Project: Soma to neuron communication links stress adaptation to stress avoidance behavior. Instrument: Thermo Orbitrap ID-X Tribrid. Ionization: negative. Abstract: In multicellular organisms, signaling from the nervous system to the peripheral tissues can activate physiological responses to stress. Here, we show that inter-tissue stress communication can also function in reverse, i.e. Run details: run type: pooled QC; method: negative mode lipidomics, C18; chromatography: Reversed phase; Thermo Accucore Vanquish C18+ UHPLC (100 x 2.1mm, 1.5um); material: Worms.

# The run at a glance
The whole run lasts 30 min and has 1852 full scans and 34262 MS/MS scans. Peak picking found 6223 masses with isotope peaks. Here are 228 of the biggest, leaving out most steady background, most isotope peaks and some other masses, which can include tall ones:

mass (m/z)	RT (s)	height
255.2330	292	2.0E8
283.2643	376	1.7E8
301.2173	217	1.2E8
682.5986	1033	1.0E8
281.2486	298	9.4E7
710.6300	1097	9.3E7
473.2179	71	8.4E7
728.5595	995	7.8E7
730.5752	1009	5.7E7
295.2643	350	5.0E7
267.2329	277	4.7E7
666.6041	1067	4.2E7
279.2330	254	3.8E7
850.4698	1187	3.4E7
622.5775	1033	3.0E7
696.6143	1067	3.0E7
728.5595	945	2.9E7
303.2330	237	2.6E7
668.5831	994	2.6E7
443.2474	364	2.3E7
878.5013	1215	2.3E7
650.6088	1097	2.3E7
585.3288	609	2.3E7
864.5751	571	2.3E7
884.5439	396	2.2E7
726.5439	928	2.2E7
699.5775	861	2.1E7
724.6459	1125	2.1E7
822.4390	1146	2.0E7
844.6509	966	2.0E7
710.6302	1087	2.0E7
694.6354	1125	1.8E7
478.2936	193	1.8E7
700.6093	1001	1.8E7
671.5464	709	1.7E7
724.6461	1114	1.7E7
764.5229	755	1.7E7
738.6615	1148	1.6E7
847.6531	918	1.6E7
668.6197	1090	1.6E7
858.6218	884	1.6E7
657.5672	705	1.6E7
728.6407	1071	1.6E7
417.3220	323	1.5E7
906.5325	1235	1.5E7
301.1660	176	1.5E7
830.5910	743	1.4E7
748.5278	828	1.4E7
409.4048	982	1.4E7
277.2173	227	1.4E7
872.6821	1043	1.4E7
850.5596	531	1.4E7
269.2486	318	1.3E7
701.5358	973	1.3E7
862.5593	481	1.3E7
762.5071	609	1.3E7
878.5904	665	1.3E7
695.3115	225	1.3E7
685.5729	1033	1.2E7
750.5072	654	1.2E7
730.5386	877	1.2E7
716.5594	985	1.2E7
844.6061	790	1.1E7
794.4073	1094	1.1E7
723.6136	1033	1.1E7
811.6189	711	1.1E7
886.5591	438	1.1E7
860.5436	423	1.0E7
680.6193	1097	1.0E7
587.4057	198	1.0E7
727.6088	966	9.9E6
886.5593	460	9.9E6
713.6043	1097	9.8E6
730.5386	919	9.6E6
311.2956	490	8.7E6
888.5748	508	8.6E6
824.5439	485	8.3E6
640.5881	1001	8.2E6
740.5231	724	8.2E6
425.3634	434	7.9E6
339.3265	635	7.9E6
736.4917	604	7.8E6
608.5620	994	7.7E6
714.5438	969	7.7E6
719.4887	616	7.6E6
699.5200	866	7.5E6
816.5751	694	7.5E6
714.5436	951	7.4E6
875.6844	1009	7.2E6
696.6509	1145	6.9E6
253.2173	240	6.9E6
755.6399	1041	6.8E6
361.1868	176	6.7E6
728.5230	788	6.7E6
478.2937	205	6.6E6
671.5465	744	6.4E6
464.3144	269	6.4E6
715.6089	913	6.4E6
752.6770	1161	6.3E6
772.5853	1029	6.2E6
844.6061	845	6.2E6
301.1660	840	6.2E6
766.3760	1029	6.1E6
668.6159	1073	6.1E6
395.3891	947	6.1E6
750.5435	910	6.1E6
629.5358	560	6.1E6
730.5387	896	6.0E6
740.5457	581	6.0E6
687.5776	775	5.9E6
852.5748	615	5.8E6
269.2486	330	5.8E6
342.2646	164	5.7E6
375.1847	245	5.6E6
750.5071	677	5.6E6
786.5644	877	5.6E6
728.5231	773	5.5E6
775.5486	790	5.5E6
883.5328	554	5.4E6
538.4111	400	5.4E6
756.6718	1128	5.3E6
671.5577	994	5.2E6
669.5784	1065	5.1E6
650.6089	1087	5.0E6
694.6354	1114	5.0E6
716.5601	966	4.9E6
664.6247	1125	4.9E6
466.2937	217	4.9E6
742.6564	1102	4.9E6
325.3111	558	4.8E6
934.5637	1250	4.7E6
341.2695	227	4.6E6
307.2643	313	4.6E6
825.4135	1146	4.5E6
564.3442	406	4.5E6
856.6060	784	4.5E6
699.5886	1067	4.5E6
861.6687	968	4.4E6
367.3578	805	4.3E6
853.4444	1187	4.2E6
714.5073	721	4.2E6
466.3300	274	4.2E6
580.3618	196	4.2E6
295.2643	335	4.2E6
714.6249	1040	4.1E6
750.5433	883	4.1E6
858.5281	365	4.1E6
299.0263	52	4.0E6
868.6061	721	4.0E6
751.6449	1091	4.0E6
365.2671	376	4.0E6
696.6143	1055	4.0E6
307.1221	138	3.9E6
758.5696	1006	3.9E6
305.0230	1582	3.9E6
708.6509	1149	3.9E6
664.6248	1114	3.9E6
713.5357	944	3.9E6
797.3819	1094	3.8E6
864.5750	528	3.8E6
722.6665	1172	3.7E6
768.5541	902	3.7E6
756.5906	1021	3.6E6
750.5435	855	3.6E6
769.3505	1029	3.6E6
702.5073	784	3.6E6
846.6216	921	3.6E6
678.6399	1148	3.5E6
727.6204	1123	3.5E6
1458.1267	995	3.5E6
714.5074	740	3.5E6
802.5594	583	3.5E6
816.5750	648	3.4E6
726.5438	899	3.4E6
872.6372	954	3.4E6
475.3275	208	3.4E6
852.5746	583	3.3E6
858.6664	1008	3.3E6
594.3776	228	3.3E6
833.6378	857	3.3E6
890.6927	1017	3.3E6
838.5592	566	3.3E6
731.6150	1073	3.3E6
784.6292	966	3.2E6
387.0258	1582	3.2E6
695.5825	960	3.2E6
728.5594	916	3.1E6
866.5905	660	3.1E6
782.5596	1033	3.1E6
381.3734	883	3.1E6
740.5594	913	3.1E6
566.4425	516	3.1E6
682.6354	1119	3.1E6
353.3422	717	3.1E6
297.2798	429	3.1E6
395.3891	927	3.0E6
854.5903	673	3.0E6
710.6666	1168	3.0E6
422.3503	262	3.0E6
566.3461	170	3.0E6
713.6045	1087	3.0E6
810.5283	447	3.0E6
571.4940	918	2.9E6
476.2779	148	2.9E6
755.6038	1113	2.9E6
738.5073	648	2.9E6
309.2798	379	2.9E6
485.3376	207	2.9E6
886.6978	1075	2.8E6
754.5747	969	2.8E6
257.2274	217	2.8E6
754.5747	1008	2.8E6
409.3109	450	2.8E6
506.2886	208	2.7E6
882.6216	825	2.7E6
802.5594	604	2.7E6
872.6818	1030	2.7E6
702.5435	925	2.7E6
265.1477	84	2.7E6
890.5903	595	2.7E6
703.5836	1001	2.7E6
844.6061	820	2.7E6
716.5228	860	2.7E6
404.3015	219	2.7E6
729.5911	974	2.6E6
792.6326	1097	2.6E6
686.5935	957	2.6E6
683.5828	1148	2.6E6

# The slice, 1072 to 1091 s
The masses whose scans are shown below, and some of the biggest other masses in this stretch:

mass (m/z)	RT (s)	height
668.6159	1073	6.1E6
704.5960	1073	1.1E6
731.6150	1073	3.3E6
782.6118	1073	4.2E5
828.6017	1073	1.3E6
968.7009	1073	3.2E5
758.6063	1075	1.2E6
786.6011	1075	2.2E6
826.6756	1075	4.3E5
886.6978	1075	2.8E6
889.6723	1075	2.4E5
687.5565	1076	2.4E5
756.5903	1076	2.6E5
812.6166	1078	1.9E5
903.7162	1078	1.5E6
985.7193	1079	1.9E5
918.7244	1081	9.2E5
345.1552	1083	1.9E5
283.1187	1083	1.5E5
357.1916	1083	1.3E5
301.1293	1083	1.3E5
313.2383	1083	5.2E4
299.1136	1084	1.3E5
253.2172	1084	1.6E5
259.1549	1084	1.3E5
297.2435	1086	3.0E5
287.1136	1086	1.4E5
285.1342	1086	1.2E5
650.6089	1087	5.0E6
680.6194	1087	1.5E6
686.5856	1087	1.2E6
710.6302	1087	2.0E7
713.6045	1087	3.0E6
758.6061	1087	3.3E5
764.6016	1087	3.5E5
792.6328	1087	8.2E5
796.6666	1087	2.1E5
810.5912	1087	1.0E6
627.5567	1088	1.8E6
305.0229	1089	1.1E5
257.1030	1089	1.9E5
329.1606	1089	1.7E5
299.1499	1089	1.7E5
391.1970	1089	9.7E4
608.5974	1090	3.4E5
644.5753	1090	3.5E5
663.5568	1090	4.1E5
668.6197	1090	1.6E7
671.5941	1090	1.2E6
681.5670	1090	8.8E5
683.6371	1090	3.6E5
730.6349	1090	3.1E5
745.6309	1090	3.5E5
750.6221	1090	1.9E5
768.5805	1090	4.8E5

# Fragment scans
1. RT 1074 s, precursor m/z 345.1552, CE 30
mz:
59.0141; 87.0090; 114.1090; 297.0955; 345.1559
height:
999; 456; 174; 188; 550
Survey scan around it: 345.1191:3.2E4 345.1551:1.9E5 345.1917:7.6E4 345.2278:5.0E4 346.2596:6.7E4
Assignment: Composition C16H25O8-; not identified further. Estimated probability 0.92.
Fragment ions:
345.1559 = C16H25O8- (precursor)
87.0090 = C3H3O3-
59.0141 = C2H3O2-

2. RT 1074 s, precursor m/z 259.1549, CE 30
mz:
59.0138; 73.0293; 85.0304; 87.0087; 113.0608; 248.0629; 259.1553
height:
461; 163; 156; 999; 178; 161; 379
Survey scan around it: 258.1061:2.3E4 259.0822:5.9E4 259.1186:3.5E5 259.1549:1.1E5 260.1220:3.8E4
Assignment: Composition C13H23O5-; not identified further. Estimated probability 0.99.
Fragment ions:
259.1553 = C13H23O5- (precursor)
113.0608 = C6H9O2-
87.0087 = C3H3O3-
85.0304 = C4H5O2-
73.0293 = C3H5O2-
59.0138 = C2H3O2-

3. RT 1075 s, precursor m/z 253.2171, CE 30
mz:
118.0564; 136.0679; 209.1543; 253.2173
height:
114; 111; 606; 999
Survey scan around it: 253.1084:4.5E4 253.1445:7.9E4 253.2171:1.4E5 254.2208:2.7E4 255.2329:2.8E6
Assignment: Composition C16H29O2-; not identified further. Possibly formed in the source. Estimated probability 0.98.
Fragment ions:
253.2173 = C16H29O2- (precursor)
209.1543 = C13H21O2- (loss of C3H8)

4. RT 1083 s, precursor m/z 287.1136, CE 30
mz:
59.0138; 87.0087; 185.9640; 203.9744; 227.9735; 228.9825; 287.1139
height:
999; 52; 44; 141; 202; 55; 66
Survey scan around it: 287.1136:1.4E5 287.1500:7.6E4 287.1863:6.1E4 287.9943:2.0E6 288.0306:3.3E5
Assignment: Tentative composition C13H19O7-. Estimated probability 0.56. The spectrum may be mixed.
Fragment ions:
287.1139 = C13H19O7- (precursor)
87.0087 = C3H3O3-
59.0138 = C2H3O2-

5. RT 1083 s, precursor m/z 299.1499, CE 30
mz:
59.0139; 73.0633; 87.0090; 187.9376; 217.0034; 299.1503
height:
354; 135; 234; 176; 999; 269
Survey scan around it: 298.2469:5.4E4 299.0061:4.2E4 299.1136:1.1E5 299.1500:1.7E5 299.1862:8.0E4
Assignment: Composition C15H23O6-; not identified further. Another ion of the same compound would help confirm this. The spectrum may be mixed.

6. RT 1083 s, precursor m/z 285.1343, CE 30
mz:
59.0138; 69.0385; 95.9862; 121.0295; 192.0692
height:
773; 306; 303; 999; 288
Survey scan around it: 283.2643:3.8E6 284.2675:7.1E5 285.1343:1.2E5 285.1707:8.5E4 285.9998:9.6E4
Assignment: Tentative composition C14H21O6-. Estimated probability 0.90. The spectrum may be mixed.
Fragment ions:
121.0295 = C7H5O2-
95.9862 = C4O3-•
59.0138 = C2H3O2-

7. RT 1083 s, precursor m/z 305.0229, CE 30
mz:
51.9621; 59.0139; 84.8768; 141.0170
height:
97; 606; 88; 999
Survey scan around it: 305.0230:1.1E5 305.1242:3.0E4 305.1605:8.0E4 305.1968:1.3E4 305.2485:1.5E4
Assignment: Probably not a sample metabolite as such: salt cluster ion, C8H12O8Na3-. A better scan would help confirm this. Estimated probability 0.95. The spectrum may be mixed.

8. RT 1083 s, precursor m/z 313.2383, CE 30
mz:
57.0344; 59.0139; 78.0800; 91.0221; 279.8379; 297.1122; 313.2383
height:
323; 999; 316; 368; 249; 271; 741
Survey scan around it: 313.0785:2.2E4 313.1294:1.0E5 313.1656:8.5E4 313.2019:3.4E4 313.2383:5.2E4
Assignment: Composition C18H33O4-; not identified further. A better scan would help confirm this. Estimated probability 0.96. The spectrum may be mixed.
Fragment ions:
313.2383 = C18H33O4- (precursor)
59.0139 = C2H3O2-
57.0344 = C3H5O-

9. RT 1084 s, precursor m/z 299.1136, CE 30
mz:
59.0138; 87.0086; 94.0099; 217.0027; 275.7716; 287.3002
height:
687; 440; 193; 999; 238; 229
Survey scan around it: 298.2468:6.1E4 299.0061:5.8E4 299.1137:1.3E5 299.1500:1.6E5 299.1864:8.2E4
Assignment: Tentative composition C14H19O7-. A better scan would help confirm this. The spectrum may be mixed.

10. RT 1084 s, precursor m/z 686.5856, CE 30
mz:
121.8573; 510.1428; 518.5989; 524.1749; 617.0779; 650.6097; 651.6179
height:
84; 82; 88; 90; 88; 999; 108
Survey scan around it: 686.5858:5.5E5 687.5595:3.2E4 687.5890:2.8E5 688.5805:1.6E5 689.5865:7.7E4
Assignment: Likely inorganic or metal-containing ion. Estimated probability 0.65.

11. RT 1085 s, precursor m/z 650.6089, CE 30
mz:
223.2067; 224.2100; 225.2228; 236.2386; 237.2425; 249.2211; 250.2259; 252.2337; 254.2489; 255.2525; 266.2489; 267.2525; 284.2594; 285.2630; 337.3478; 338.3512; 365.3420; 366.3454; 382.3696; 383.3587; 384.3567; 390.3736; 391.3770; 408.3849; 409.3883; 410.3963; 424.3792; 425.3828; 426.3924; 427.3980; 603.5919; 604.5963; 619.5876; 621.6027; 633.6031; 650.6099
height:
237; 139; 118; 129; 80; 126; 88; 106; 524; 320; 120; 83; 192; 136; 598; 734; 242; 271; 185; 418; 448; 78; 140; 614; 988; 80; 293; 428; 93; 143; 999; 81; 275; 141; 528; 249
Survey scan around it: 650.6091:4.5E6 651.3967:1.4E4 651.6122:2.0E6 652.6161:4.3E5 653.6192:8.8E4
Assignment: Composition C41H80NO4-; not identified further.

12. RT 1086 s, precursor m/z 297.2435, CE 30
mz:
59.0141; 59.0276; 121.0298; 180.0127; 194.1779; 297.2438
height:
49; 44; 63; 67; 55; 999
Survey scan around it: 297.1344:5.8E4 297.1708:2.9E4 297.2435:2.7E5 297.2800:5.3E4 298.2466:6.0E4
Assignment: Composition C18H33O3-; not identified further. A better scan would help confirm this.

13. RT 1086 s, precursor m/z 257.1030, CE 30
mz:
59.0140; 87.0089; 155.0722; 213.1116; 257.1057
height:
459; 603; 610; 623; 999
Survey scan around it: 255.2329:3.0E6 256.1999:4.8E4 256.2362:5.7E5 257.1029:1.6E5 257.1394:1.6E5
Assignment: Composition C12H17O6-; not identified further. A better scan would help confirm this. Estimated probability 0.97. The spectrum may be mixed.
Fragment ions:
257.1057 = C12H17O6- (precursor)
155.0722 = C8H11O3-
87.0089 = C3H3O3-
59.0140 = C2H3O2-

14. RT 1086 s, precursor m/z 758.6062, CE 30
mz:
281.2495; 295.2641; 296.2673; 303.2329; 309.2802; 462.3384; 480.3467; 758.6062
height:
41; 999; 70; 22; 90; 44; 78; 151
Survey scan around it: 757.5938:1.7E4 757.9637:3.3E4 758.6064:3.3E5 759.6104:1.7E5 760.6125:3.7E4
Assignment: Probably PE O-38:1, C43H86NO7P, as [M-H]-. Estimated probability 0.73.
Fragment ions:
758.6062 = C43H85NO7P- (precursor)
480.3467 = C24H51NO6P-
309.2802 = C20H37O2-
295.2641 = C19H35O2-
281.2495 = C18H33O2-

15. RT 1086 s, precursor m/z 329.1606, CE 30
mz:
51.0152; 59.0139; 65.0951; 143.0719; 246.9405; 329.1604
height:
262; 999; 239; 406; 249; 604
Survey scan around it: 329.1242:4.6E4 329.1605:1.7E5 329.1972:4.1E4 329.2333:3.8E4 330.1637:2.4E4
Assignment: Composition C16H25O7-; not identified further. A better scan would help confirm this. Estimated probability 0.94.
Fragment ions:
329.1604 = C16H25O7- (precursor)
143.0719 = C7H11O3-
59.0139 = C2H3O2-

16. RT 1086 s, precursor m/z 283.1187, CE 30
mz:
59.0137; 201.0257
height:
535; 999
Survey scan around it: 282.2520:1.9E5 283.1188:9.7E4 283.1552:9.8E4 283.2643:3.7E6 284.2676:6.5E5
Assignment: Tentative composition C14H19O6-. A better scan would help confirm this. The spectrum may be mixed.

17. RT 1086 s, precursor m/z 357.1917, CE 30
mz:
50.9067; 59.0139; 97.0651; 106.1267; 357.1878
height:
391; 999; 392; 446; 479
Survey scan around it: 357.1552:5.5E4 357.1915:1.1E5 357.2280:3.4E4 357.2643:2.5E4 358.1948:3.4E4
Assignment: Tentative composition C18H29O7-. Estimated probability 0.87. The spectrum may be mixed.
Fragment ions:
357.1878 = C18H29O7- (precursor)
97.0651 = C6H9O-
59.0139 = C2H3O2-

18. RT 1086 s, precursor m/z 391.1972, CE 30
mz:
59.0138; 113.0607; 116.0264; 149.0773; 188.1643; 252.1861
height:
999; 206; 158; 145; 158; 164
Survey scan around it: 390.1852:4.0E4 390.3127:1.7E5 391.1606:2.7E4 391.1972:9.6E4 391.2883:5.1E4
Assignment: Tentative composition C18H31O9-. A better scan would help confirm this. Estimated probability 0.76. The spectrum may be mixed.
Fragment ions:
113.0607 = C6H9O2-
59.0138 = C2H3O2-

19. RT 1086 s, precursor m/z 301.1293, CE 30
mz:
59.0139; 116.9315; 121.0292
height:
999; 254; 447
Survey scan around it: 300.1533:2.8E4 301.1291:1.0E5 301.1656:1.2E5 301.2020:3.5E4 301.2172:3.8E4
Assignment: Tentative composition C14H21O7-. Estimated probability 0.85. The spectrum may be mixed.
Fragment ions:
121.0292 = C7H5O2-
59.0139 = C2H3O2-

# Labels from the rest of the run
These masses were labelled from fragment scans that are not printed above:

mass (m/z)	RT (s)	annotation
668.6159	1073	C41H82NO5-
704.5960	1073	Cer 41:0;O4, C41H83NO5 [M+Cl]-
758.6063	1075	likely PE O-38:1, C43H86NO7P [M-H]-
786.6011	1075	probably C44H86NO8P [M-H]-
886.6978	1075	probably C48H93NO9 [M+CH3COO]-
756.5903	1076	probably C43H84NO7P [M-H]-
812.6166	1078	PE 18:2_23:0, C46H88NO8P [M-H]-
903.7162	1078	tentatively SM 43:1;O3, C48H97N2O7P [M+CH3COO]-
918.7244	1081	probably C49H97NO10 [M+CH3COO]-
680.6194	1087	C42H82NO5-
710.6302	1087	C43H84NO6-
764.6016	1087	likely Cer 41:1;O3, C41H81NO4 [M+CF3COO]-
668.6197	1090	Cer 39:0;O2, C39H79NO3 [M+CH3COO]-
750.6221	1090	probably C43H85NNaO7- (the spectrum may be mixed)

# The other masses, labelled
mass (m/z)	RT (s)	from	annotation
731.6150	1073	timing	probably [M+NO3]- of the molecule that gives 704.5960 (Cer 41:0;O4)
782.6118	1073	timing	probably [M+CF3COO]- of the molecule that gives 704.5960 (Cer 41:0;O4)
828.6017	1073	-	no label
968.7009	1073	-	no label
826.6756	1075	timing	probably [M-H]- of the molecule that gives 886.6978 (C48H93NO9)
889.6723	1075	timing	probably [M+NO3]- of the molecule that gives 886.6978 (C48H93NO9)
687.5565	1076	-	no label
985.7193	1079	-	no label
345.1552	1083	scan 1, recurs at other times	C16H25O8- (perhaps background, or a peak's tail)
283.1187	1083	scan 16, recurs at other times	tentatively C14H19O6- (the spectrum may be mixed) (perhaps background, or a peak's tail)
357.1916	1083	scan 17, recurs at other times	tentatively C18H29O7- (the spectrum may be mixed) (perhaps background, or a peak's tail)
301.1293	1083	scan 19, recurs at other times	tentatively C14H21O7- (the spectrum may be mixed) (perhaps background, or a peak's tail)
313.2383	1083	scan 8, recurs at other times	probably C18H33O4- (the spectrum may be mixed) (perhaps background, or a peak's tail)
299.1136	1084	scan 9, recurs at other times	tentatively C14H19O7- (the spectrum may be mixed) (perhaps background, or a peak's tail)
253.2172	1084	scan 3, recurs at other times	C16H29O2- (perhaps background, or a peak's tail)
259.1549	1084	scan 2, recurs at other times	C13H23O5- (perhaps background, or a peak's tail)
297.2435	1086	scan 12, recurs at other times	probably C18H33O3- (perhaps background, or a peak's tail)
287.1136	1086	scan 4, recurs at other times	tentatively C13H19O7- (the spectrum may be mixed) (perhaps background, or a peak's tail)
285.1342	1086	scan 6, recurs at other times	tentatively C14H21O6- (the spectrum may be mixed) (perhaps background, or a peak's tail)
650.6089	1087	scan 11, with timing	probably [M-H]- of the molecule that gives 764.6016 (likely Cer 41:1;O3)
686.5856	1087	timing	probably [M+Cl]- of the molecule that gives 764.6016 (likely Cer 41:1;O3)
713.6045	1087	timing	probably [M+NO3]- of the molecule that gives 764.6016 (likely Cer 41:1;O3)
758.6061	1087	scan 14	likely PE O-38:1, C43H86NO7P [M-H]-
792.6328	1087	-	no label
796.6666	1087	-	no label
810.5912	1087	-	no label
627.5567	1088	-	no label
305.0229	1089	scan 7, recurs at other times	probably a salt cluster ion (perhaps background, or a peak's tail)
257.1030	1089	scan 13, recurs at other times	probably C12H17O6- (the spectrum may be mixed) (perhaps background, or a peak's tail)
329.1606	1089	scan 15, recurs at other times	probably C16H25O7- (perhaps background, or a peak's tail)
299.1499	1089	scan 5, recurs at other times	probably C15H23O6- (the spectrum may be mixed) (perhaps background, or a peak's tail)
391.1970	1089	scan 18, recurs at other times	tentatively C18H31O9- (the spectrum may be mixed) (perhaps background, or a peak's tail)
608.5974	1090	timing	probably [M-H]- of the molecule that gives 668.6197 (Cer 39:0;O2)
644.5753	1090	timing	probably [M+Cl]- of the molecule that gives 668.6197 (Cer 39:0;O2)
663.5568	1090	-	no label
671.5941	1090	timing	probably [M+NO3]- of the molecule that gives 668.6197 (Cer 39:0;O2)
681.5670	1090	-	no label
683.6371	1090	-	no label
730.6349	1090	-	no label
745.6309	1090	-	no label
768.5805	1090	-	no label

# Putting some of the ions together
- At 1073 s, 3 masses probably come from one molecule, Cer 41:0;O4 (C41H83NO5): 704.5960 [M+Cl]-, 731.6150 [M+NO3]- and 782.6118 [M+CF3COO]-.
- At 1075 s, 3 masses probably come from one molecule, C48H93NO9: 886.6978 [M+CH3COO]-, 826.6756 [M-H]- and 889.6723 [M+NO3]-.
- At 1087 s, 4 masses probably come from one molecule, likely Cer 41:1;O3 (C41H81NO4): 764.6016 [M+CF3COO]-, 650.6089 [M-H]-, 686.5856 [M+Cl]- and 713.6045 [M+NO3]-.
- At 1090 s, 4 masses probably come from one molecule, Cer 39:0;O2 (C39H79NO3): 668.6197 [M+CH3COO]-, 608.5974 [M-H]-, 644.5753 [M+Cl]- and 671.5941 [M+NO3]-.